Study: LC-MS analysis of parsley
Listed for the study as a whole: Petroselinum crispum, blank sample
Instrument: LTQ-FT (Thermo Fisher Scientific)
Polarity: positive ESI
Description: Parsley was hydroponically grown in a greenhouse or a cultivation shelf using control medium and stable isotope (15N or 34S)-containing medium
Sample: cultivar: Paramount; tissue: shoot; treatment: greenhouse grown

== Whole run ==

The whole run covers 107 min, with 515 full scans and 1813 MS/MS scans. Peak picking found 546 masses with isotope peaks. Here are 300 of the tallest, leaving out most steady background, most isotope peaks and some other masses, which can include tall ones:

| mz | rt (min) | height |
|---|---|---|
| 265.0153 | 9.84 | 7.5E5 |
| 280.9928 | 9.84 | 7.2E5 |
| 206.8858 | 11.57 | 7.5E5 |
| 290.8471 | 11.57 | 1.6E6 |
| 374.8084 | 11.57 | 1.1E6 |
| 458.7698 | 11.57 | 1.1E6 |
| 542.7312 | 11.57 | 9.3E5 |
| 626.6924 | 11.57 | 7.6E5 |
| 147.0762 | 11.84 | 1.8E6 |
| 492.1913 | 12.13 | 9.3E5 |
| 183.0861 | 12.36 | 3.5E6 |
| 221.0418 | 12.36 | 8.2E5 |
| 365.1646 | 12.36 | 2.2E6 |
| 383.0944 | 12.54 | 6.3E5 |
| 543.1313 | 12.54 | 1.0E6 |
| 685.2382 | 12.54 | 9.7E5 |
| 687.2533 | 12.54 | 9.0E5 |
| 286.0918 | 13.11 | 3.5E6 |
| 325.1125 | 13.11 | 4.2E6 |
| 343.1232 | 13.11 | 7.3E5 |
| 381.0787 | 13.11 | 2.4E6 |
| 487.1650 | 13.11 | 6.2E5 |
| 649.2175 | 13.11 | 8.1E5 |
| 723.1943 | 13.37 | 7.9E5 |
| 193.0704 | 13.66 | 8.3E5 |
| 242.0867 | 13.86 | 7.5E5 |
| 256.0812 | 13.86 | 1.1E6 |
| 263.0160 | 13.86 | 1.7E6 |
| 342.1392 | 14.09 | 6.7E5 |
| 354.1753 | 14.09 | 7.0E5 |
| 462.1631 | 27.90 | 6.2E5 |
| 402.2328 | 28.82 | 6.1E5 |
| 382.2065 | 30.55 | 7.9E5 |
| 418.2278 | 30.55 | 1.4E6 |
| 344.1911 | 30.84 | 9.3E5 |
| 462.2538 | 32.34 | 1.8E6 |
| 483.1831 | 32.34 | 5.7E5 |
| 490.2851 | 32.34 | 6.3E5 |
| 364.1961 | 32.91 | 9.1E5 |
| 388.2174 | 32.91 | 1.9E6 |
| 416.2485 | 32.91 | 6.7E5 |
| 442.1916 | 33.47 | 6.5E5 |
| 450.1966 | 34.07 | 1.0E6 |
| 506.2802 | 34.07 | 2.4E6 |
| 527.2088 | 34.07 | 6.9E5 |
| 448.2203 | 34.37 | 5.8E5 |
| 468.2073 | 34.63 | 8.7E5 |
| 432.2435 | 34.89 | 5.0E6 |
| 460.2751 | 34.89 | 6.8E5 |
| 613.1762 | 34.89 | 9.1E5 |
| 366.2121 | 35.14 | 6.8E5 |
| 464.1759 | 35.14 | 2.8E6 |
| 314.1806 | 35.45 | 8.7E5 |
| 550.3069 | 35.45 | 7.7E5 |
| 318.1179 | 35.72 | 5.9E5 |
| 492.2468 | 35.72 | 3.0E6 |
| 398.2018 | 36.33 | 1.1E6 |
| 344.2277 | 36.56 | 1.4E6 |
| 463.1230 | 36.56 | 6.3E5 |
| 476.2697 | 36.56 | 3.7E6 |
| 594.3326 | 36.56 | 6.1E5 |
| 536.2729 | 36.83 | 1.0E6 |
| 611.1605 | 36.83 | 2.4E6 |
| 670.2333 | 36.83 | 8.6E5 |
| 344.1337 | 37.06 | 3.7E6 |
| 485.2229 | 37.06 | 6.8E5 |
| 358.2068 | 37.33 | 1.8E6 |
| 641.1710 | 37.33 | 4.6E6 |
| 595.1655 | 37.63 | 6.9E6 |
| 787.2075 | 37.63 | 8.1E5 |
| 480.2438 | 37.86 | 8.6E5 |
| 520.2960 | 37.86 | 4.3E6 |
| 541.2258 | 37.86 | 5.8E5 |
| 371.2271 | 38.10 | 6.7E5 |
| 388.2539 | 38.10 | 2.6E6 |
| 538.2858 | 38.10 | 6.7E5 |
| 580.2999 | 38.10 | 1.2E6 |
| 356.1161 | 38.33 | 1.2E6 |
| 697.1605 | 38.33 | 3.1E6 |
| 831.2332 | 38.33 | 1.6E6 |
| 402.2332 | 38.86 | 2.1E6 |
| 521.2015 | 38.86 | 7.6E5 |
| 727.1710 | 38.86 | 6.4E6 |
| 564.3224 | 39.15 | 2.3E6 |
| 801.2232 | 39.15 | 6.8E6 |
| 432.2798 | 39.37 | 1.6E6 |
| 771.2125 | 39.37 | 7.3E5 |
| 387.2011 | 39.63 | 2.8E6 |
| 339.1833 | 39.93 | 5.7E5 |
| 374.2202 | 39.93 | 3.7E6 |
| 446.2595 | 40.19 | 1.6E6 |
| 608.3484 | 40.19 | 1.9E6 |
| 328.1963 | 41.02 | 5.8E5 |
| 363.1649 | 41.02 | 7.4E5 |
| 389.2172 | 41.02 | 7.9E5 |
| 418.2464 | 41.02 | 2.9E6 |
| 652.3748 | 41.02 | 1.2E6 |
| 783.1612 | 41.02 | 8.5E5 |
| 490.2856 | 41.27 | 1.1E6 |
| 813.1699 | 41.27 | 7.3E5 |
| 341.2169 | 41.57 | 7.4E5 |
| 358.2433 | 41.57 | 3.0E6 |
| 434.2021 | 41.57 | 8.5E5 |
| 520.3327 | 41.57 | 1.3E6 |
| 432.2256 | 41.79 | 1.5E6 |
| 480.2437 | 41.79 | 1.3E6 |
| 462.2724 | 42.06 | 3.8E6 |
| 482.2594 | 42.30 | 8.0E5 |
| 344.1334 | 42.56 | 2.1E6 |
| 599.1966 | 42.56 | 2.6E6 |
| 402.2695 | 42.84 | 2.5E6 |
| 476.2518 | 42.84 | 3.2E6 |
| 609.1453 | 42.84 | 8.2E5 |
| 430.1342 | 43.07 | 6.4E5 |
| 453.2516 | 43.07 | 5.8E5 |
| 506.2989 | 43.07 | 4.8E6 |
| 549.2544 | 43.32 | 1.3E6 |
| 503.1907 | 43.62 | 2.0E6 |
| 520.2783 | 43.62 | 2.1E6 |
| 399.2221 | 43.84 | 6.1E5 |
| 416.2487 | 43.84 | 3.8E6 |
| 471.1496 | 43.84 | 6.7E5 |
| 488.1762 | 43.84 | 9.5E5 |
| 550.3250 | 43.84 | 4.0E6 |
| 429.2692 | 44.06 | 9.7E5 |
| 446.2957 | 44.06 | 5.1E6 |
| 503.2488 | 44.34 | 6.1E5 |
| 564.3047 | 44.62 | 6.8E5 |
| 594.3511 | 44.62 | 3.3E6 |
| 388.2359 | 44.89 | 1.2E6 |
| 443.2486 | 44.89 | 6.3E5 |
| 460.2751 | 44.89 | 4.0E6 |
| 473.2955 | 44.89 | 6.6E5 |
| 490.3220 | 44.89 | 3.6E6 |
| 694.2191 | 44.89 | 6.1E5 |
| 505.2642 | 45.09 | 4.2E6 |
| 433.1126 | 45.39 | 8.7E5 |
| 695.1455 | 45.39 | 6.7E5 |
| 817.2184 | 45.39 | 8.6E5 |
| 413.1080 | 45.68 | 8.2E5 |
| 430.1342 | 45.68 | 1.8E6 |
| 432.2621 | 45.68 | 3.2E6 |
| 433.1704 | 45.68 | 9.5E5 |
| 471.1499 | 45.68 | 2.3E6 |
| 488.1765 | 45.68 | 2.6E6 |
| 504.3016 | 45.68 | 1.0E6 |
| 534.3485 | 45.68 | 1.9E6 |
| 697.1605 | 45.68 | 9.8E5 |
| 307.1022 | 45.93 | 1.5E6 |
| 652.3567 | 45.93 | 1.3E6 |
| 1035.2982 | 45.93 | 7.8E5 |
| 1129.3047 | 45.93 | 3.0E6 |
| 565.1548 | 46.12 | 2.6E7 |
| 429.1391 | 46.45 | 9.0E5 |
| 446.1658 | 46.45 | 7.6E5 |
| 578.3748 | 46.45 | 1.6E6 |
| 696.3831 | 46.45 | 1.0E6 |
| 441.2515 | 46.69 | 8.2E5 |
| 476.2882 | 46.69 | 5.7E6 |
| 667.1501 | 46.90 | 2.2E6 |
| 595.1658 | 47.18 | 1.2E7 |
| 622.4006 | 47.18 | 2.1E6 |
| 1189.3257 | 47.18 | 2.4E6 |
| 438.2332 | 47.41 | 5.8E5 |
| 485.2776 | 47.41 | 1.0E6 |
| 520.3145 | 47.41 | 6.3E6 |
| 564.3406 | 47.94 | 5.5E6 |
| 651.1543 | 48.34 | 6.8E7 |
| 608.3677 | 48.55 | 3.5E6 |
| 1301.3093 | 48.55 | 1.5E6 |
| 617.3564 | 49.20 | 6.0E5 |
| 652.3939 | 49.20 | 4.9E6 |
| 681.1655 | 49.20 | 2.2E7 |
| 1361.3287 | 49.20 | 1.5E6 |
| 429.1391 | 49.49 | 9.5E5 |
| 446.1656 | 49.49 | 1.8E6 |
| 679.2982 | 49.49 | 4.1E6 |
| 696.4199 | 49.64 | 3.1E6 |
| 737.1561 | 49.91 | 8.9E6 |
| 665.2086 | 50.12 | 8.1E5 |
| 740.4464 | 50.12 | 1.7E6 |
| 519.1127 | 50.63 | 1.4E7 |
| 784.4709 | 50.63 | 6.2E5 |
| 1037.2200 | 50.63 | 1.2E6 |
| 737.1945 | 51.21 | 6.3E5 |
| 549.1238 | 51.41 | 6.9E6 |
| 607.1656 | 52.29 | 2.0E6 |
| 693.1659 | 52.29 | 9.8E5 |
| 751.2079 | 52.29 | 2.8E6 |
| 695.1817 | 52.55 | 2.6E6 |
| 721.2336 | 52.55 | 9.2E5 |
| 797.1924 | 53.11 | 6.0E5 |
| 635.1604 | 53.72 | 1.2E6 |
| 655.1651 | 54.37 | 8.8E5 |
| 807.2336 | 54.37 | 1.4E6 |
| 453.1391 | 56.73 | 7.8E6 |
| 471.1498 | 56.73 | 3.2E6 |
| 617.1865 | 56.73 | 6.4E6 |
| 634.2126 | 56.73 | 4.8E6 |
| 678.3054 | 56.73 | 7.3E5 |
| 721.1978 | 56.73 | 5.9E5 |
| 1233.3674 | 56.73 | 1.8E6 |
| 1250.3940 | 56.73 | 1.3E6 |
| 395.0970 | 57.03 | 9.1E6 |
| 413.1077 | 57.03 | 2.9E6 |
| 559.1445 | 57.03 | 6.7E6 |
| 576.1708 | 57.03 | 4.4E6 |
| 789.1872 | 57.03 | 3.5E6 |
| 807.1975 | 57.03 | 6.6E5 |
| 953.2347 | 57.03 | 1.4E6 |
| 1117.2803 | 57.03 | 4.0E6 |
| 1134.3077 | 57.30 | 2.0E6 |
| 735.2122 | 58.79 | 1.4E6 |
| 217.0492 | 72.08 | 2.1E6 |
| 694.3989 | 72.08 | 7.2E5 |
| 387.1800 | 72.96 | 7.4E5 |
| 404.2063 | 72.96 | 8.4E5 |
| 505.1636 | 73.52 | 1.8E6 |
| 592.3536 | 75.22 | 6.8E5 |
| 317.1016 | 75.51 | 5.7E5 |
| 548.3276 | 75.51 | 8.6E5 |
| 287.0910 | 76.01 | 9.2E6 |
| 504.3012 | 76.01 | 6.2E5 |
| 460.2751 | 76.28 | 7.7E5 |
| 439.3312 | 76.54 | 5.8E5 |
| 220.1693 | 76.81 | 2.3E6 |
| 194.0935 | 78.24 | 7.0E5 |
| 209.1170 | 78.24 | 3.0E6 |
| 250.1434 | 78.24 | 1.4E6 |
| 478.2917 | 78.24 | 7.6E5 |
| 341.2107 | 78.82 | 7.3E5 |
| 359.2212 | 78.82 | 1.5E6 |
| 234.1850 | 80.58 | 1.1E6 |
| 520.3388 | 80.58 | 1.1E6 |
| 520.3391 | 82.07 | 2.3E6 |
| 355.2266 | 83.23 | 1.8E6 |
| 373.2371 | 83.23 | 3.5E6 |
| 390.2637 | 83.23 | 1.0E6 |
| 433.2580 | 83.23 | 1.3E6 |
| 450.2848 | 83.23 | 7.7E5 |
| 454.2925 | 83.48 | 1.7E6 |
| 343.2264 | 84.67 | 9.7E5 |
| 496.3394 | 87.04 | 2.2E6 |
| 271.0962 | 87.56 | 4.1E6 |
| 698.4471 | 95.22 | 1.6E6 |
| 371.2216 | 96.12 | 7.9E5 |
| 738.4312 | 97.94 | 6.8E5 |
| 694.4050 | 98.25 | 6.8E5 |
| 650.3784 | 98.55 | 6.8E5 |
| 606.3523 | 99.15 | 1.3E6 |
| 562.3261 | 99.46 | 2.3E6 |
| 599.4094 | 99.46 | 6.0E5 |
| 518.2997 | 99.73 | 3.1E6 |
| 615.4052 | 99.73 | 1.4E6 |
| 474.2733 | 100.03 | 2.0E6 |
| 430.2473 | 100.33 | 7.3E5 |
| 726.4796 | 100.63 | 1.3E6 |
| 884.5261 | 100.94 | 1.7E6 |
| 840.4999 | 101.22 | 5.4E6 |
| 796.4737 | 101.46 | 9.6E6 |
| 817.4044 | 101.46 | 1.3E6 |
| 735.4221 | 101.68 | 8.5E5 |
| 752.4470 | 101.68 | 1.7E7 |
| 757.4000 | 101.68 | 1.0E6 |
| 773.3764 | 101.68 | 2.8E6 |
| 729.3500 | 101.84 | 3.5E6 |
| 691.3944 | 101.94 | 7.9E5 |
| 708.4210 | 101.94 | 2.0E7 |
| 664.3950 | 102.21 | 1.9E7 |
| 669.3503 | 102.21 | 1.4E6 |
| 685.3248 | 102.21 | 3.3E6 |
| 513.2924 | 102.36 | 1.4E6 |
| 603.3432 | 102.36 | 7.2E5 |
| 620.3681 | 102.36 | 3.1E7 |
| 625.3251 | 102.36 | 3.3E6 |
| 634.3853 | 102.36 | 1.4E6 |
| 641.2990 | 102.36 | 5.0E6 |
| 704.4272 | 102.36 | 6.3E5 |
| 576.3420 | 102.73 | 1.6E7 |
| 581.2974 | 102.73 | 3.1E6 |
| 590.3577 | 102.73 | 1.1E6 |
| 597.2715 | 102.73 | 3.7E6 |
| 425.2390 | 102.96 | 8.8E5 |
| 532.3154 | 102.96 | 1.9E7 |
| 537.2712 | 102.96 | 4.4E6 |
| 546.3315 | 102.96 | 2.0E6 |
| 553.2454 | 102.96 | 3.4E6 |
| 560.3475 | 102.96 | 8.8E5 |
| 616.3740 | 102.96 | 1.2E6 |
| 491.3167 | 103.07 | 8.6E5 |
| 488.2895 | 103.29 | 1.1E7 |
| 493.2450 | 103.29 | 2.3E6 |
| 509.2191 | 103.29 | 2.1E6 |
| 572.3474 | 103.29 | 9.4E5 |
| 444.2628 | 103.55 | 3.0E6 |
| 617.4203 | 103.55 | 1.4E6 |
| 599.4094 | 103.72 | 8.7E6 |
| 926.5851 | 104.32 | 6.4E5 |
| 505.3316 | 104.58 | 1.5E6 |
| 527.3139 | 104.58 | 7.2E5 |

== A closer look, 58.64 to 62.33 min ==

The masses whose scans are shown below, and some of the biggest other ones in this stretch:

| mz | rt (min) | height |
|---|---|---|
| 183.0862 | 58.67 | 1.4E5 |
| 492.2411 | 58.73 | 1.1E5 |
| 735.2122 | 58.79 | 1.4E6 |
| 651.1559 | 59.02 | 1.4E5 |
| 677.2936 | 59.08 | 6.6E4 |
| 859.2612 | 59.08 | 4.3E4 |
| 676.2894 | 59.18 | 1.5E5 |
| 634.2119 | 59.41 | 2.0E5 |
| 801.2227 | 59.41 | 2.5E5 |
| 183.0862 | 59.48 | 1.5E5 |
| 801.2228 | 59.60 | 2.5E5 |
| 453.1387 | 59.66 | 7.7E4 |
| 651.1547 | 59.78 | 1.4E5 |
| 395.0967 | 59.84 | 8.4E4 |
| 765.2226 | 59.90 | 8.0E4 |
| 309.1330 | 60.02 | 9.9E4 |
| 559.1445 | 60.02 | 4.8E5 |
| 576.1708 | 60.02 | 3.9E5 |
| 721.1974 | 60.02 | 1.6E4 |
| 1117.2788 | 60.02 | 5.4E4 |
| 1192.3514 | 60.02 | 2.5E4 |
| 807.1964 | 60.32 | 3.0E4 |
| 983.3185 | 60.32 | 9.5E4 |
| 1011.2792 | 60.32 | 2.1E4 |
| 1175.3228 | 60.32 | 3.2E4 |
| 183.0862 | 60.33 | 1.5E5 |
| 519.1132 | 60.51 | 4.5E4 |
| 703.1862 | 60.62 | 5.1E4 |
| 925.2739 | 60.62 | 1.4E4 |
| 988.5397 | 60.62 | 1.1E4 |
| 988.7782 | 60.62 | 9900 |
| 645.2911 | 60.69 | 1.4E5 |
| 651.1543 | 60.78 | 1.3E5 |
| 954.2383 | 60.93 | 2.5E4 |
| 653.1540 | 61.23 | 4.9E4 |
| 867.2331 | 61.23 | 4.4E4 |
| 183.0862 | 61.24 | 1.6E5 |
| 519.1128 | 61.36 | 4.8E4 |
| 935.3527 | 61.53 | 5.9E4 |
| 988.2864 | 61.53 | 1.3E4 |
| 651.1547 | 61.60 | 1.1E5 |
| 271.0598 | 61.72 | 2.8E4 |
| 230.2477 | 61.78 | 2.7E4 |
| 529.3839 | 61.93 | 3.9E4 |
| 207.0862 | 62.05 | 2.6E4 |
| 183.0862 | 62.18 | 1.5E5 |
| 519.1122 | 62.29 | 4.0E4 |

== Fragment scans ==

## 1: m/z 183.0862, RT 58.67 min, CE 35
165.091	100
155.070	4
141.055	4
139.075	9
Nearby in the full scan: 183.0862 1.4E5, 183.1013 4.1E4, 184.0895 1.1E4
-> Ion formula probably C6H15O6+. Much of the strong signal is not assigned to this ion.

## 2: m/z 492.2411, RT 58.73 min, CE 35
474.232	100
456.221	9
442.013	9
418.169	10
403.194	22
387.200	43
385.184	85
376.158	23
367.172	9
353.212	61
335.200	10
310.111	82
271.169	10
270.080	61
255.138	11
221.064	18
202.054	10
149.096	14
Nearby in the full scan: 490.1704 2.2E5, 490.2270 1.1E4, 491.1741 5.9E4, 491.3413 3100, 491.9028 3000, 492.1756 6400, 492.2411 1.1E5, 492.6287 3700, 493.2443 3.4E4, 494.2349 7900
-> Formula only (level 4): ion C26H38NO6S+; adduct uncertain.
Fragment ions: m/z 474.232 C26H36NO5S+ (loss of H2O) | m/z 456.221 C26H34NO4S+ (loss of 2 H2O) | m/z 418.169 C22H28NO5S+ (loss of C4H10O) | m/z 403.194 C23H31O4S+ (loss of C3H7NO2) | m/z 387.200 C23H31O3S+ | m/z 385.184 C23H29O3S+ | m/z 376.158 C20H26NO4S+ | m/z 367.172 C23H27O2S+ | m/z 353.212 C23H29O3+ | m/z 335.200 C23H27O2+ | m/z 310.111 C15H20NO4S+ | m/z 271.169 C18H23O2+ | m/z 270.080 C12H16NO4S+ | m/z 255.138 C17H19O2+ | m/z 221.064 C12H13O2S+ | m/z 202.054 C8H12NO3S+ | m/z 149.096 C10H13O+

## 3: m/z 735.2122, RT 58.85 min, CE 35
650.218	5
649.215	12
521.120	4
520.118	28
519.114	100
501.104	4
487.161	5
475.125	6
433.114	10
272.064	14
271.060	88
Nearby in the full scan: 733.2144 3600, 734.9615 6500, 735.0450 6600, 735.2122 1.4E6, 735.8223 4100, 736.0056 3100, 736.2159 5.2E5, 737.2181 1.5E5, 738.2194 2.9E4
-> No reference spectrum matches. Ranked ion formulas (unconfirmed): C28H40N4O17P+, score 0.09. Losses from the precursor: C3H2O3 to 649.215.

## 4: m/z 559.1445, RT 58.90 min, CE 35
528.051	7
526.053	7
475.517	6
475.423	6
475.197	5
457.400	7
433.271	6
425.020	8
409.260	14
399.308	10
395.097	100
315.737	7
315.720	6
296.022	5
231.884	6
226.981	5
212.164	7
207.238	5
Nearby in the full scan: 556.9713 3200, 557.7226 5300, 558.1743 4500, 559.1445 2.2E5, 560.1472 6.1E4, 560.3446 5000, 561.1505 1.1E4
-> Ion formula probably C27H27O13+.
Fragment ions: m/z 395.097 C18H19O10+

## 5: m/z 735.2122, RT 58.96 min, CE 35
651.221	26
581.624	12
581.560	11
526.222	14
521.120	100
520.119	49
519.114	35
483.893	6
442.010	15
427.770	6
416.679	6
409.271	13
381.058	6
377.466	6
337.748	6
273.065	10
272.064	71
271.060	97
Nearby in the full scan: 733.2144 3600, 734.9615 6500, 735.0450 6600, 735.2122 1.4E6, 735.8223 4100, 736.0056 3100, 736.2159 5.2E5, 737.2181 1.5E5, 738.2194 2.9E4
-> Ion formula probably C34H39O18+.

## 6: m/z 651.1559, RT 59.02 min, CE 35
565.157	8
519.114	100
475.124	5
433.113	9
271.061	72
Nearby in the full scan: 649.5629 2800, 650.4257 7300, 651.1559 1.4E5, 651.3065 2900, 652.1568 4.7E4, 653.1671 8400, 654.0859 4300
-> Ion C29H31O17+, likely [M+H]+ of C29H30O17; structure open.
Fragment ions: m/z 565.157 C26H29O14+ (loss of C3H2O3) | m/z 519.114 C24H23O13+ | m/z 475.124 C23H23O11+ | m/z 433.113 C21H21O10+ | m/z 271.061 C15H11O5+

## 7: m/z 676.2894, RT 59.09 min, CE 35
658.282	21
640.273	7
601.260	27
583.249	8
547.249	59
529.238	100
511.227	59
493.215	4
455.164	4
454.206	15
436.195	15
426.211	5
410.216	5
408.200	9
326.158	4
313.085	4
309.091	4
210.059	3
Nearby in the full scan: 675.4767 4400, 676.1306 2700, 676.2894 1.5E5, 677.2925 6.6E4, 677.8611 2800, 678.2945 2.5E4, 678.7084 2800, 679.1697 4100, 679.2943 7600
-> Formula only (level 4): ion C36H45F3NO6S+; adduct uncertain.
Fragment ions: m/z 658.282 C36H43F3NO5S+ (loss of H2O) | m/z 640.273 C36H41F3NO4S+ (loss of 2 H2O) | m/z 601.260 C34H40F3O4S+ (loss of C2H5NO2) | m/z 583.249 C34H38F3O3S+ (loss of C2H7NO3) | m/z 547.249 C31H38F3O3S+

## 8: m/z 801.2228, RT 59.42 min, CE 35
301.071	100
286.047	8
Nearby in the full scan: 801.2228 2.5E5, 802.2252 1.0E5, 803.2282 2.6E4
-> Ion C38H41O19+, likely [M]+ of C38H41O19; structure open.
Possible structures for C38H41O19 [M]+ (probability): COc1cc(C=CC(=O)OCC2OC(Oc3cc4c(OC5OC(CO)C(O)C(O)C5O)cc(O)cc4[o+]c3-c3ccc(O)c(OC)c3)C(O)C(O)C2O)ccc1O (in silico), p=0.08 | COc1cc(C=CC(=O)OCC2OC(OCC3OC(Oc4cc5c(O)cc(O)cc5[o+]c4-c4ccc(O)c(OC)c4)C(O)C(O)C3O)C(O)C(O)C2O)ccc1O (in silico), p=0.03 | not listed, p=0.89
Fragment ions: m/z 301.071 C16H13O6+

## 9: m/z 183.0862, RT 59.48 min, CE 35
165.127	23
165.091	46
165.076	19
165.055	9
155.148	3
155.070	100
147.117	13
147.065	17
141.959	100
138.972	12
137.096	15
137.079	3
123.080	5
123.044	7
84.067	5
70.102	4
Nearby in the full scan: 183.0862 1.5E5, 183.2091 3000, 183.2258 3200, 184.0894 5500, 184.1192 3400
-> Ion formula C6H15O6+; adduct and structure open. Much of the strong signal is not assigned to this ion.

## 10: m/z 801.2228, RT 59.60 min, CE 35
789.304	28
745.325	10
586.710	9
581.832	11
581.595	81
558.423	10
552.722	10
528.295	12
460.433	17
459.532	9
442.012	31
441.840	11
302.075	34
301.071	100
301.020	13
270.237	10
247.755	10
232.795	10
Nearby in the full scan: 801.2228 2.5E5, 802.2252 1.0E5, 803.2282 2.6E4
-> Ion formula probably C38H41O19+. Much of the strong signal is not assigned to this ion.

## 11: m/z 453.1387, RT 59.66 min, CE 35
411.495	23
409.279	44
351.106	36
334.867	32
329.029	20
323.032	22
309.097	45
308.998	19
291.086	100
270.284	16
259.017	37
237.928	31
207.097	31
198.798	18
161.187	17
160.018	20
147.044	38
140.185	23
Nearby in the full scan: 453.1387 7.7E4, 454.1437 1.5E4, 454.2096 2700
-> Ion formula C21H25O11+; adduct and structure open. Much of the strong signal is not assigned to this ion.

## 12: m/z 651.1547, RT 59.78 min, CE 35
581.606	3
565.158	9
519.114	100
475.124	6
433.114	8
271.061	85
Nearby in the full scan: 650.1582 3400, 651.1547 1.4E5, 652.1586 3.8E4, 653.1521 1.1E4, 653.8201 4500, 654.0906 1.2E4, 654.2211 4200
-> Ion C29H31O17+, likely [M+H]+ of C29H30O17; structure open.
Fragment ions: m/z 519.114 C24H23O13+ | m/z 475.124 C23H23O11+ | m/z 433.114 C21H21O10+ | m/z 271.061 C15H11O5+

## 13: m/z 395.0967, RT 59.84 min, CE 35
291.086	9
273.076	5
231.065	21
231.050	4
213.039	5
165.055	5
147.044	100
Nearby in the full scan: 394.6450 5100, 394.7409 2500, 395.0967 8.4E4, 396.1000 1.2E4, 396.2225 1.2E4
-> Ion formula C18H19O10+; adduct and structure open. Likely class: Cinnamic acids and derivatives.
Fragment ions: m/z 291.086 C15H15O6+ | m/z 273.076 C15H13O5+ | m/z 231.065 C13H11O4+ | m/z 213.039 C9H9O6+ | m/z 165.055 C9H9O3+ | m/z 147.044 C9H7O2+

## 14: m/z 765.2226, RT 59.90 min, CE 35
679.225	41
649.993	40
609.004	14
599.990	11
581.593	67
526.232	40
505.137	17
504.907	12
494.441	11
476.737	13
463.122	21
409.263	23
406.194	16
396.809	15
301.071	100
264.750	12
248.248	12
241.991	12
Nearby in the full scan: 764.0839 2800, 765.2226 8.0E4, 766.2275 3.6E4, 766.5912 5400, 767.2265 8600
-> Ion formula probably C35H41O19+.

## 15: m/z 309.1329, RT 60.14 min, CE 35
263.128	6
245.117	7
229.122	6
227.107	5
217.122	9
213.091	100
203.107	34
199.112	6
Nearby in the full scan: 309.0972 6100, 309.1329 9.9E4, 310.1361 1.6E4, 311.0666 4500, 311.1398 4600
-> Ion C16H21O6+, likely [M+H]+ of C16H20O6; structure open.
Fragment ions: m/z 263.128 C15H19O4+ (loss of CH2O2) | m/z 245.117 C15H17O3+ (loss of CH2O2 + H2O) | m/z 229.122 C15H17O2+ (loss of CH4O4) | m/z 227.107 C15H15O2+ | m/z 217.122 C14H17O2+ (loss of C2H4O4) | m/z 213.091 C14H13O2+ | m/z 203.107 C13H15O2+ | m/z 199.112 C14H15O+

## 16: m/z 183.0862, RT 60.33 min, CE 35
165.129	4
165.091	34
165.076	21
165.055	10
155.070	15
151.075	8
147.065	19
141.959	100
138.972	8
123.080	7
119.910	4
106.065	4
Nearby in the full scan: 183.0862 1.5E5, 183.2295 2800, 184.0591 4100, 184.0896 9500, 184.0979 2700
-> Ion formula C6H15O6+; adduct and structure open. Much of the strong signal is not assigned to this ion.

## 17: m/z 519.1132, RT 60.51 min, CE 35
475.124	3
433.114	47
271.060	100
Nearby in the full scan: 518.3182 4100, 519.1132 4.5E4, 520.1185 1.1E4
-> [M+H]+ of C24H22O13; a weak lead is O=C(O)CC(=O)OCC1OC(Oc2cc(O)c3c(=O)cc(-c4ccc(O)cc4)oc3c2)C(O)C(O)C1O or something close to it.
Fragment ions: m/z 433.114 C21H21O10+ (loss of C3H2O3) | m/z 271.060 C15H11O5+

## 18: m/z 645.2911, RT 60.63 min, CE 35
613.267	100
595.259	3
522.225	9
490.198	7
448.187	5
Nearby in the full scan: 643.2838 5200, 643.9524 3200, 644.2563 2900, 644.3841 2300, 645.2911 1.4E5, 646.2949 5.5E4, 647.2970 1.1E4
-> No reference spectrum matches. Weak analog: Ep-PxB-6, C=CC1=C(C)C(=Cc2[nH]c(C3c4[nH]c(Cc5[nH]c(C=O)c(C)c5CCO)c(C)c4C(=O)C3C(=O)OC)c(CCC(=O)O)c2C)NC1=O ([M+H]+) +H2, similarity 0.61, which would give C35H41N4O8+. No formula scored well. Losses from the precursor: CH4O to 613.267.

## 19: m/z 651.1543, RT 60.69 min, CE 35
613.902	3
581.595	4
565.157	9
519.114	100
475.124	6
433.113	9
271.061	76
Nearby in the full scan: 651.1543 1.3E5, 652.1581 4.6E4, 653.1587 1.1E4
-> Ion C29H31O17+, likely [M+H]+ of C29H30O17; structure open.
Fragment ions: m/z 565.157 C26H29O14+ (loss of C3H2O3) | m/z 519.114 C24H23O13+ | m/z 475.124 C23H23O11+ | m/z 433.113 C21H21O10+ | m/z 271.061 C15H11O5+

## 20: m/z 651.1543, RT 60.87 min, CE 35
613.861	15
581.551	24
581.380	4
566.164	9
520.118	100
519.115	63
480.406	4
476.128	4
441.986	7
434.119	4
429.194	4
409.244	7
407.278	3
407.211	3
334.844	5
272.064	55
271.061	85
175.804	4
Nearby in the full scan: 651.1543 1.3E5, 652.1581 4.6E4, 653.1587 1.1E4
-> Ion formula C29H31O17+; adduct and structure open. This scan alone may not settle the call.

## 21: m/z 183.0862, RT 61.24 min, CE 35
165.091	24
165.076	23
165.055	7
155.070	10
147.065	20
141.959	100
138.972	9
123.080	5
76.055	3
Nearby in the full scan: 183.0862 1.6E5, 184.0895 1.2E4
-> Ion formula C6H15O6+; adduct and structure open. Much of the strong signal is not assigned to this ion.

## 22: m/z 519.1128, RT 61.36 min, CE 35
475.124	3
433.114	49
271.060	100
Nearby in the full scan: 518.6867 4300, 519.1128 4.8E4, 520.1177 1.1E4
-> Ion formula C24H23O13+; adduct and structure open.
Fragment ions: m/z 433.114 C21H21O10+ (loss of C3H2O3) | m/z 271.060 C15H11O5+

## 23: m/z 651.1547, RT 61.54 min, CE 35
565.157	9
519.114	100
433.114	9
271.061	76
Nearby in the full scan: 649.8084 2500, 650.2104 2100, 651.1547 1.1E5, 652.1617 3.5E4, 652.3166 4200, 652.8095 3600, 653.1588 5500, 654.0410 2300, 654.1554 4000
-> Ion C29H31O17+, likely [M+H]+ of C29H30O17; structure open.
Fragment ions: m/z 565.157 C26H29O14+ (loss of C3H2O3) | m/z 519.114 C24H23O13+ | m/z 433.114 C21H21O10+ | m/z 271.061 C15H11O5+

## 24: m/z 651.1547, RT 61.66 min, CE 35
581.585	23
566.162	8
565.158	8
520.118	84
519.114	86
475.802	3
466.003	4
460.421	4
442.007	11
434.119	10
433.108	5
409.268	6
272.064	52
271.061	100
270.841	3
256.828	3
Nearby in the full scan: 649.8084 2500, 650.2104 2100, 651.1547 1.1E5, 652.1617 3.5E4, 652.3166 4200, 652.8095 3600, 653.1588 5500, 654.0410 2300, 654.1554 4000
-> Ion formula C29H31O17+; adduct and structure open. This scan alone may not settle the call.
Fragment ions: m/z 519.114 C24H23O13+ | m/z 271.061 C15H11O5+

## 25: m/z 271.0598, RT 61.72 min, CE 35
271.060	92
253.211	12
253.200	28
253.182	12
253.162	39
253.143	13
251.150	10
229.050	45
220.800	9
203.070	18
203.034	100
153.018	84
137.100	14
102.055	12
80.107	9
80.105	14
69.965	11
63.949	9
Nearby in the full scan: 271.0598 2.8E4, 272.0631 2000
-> Ion formula probably C15H11O5+.
Fragment ions: m/z 271.060 C15H11O5+ precursor | m/z 229.050 C13H9O4+ (loss of C2H2O) | m/z 203.034 C11H7O4+ (loss of C4H4O) | m/z 153.018 C7H5O4+

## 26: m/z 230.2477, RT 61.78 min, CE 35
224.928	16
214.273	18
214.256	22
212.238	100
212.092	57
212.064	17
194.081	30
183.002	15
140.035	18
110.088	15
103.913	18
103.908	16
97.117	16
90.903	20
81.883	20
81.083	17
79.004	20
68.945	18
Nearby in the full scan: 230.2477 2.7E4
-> Ion formula C14H32NO+; adduct and structure open. Much of the strong signal is not assigned to this ion.

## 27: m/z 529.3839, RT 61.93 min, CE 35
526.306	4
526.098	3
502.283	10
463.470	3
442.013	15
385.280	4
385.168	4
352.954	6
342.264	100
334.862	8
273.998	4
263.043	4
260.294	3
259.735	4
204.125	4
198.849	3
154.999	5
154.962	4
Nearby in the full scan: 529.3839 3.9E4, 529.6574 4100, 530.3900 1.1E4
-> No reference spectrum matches. Ranked ion formulas (unconfirmed): C28H53N2O7+, score 0.09.

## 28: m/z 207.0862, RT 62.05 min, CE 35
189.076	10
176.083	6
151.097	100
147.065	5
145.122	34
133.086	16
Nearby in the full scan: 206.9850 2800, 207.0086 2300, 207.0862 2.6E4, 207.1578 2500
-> Ion C8H15O6+, likely [M+H]+ of C8H14O6; structure open.
Fragment ions: m/z 189.076 C8H13O5+ (loss of H2O) | m/z 151.097 C6H15O4+ (loss of C2O2) | m/z 147.065 C6H11O4+ (loss of C2H4O2) | m/z 133.086 C6H13O3+ (loss of C2H2O3)

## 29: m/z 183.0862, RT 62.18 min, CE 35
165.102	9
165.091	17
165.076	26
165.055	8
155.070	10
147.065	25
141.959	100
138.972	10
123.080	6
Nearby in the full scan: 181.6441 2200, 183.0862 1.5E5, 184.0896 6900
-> Ion formula C6H15O6+; adduct and structure open. Much of the strong signal is not assigned to this ion.

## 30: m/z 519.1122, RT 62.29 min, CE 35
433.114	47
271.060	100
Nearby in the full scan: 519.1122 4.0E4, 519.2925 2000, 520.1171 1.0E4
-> [M+H]+ of C24H22O13; a weak lead is O=C(O)CC(=O)OCC1OC(Oc2cc(O)c3c(=O)cc(-c4ccc(O)cc4)oc3c2)C(O)C(O)C1O or something close to it.
Fragment ions: m/z 433.114 C21H21O10+ (loss of C3H2O3) | m/z 271.060 C15H11O5+

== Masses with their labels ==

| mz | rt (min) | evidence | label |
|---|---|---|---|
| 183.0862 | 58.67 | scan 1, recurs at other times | tentatively C6H15O6+ (the spectrum may be mixed) (perhaps background, or a peak's tail) |
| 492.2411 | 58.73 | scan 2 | C26H38NO6S+ |
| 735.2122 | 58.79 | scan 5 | tentatively C34H39O18+ |
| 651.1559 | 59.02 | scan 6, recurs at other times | probably C29H30O17 [M+H]+ (perhaps background, or a peak's tail) |
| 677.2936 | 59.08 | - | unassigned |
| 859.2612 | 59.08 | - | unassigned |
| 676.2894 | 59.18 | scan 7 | C36H45F3NO6S+ |
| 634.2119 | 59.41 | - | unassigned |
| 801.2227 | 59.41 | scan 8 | probably C38H41O19 [M]+ |
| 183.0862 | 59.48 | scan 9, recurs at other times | probably C6H15O6+ (the spectrum may be mixed) (perhaps background, or a peak's tail) |
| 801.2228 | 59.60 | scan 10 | tentatively C38H41O19+ (the spectrum may be mixed) |
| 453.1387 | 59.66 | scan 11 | probably C21H25O11+ (the spectrum may be mixed) |
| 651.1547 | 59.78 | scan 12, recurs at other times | probably C29H30O17 [M+H]+ (perhaps background, or a peak's tail) |
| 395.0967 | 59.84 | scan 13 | C18H19O10+ |
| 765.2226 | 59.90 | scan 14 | tentatively C35H41O19+ |
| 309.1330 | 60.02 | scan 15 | probably C16H20O6 [M+H]+ |
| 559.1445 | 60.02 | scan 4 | tentatively C27H27O13+, which with 576.1708 and 1117.2788 fits [M+H]+ of C27H26O13 |
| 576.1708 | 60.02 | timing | probably [M+NH4]+ of the molecule that gives 559.1445 (tentatively C27H26O13) |
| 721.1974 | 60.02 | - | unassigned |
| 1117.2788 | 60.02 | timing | probably [2M+H]+ of the molecule that gives 559.1445 (tentatively C27H26O13) |
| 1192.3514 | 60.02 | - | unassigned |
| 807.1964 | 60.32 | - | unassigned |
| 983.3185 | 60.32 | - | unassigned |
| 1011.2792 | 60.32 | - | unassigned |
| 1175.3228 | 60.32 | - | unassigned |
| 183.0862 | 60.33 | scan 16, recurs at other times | probably C6H15O6+ (the spectrum may be mixed) (perhaps background, or a peak's tail) |
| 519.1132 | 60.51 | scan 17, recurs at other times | tentatively O=C(O)CC(=O)OCC1OC(Oc2cc(O)c3c(=O)cc(-c4ccc(O)cc4)oc3c2)C(O)C(O)C1O or an isomer, C24H22O13 [M+H]+ (perhaps background, or a peak's tail) |
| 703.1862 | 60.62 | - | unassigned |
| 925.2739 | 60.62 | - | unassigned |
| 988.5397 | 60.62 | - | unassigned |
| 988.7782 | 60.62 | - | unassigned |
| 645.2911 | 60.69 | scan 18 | unassigned |
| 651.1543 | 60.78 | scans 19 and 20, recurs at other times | probably C29H30O17 [M+H]+ (perhaps background, or a peak's tail) |
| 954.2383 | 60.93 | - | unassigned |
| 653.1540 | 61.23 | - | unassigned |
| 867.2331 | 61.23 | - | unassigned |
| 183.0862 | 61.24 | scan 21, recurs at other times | probably C6H15O6+ (the spectrum may be mixed) (perhaps background, or a peak's tail) |
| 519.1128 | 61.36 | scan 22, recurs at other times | C24H23O13+ (perhaps background, or a peak's tail) |
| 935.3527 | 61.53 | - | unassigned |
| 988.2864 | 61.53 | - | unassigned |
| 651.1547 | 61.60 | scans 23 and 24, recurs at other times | probably C29H30O17 [M+H]+ (perhaps background, or a peak's tail) |
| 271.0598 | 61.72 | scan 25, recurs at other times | tentatively C15H11O5+ (perhaps background, or a peak's tail) |
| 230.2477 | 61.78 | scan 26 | probably C14H32NO+ (the spectrum may be mixed) |
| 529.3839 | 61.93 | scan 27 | unassigned |
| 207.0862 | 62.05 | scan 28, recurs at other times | probably C8H14O6 [M+H]+ (perhaps background, or a peak's tail) |
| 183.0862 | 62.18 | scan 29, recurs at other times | probably C6H15O6+ (the spectrum may be mixed) (perhaps background, or a peak's tail) |
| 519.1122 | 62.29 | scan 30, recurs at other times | tentatively O=C(O)CC(=O)OCC1OC(Oc2cc(O)c3c(=O)cc(-c4ccc(O)cc4)oc3c2)C(O)C(O)C1O or an isomer, C24H22O13 [M+H]+ (perhaps background, or a peak's tail) |

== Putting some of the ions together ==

- At 60.02 min, 3 masses probably come from one molecule, C27H26O13: 559.1445 [M+H]+, 576.1708 [M+NH4]+ and 1117.2788 [2M+H]+.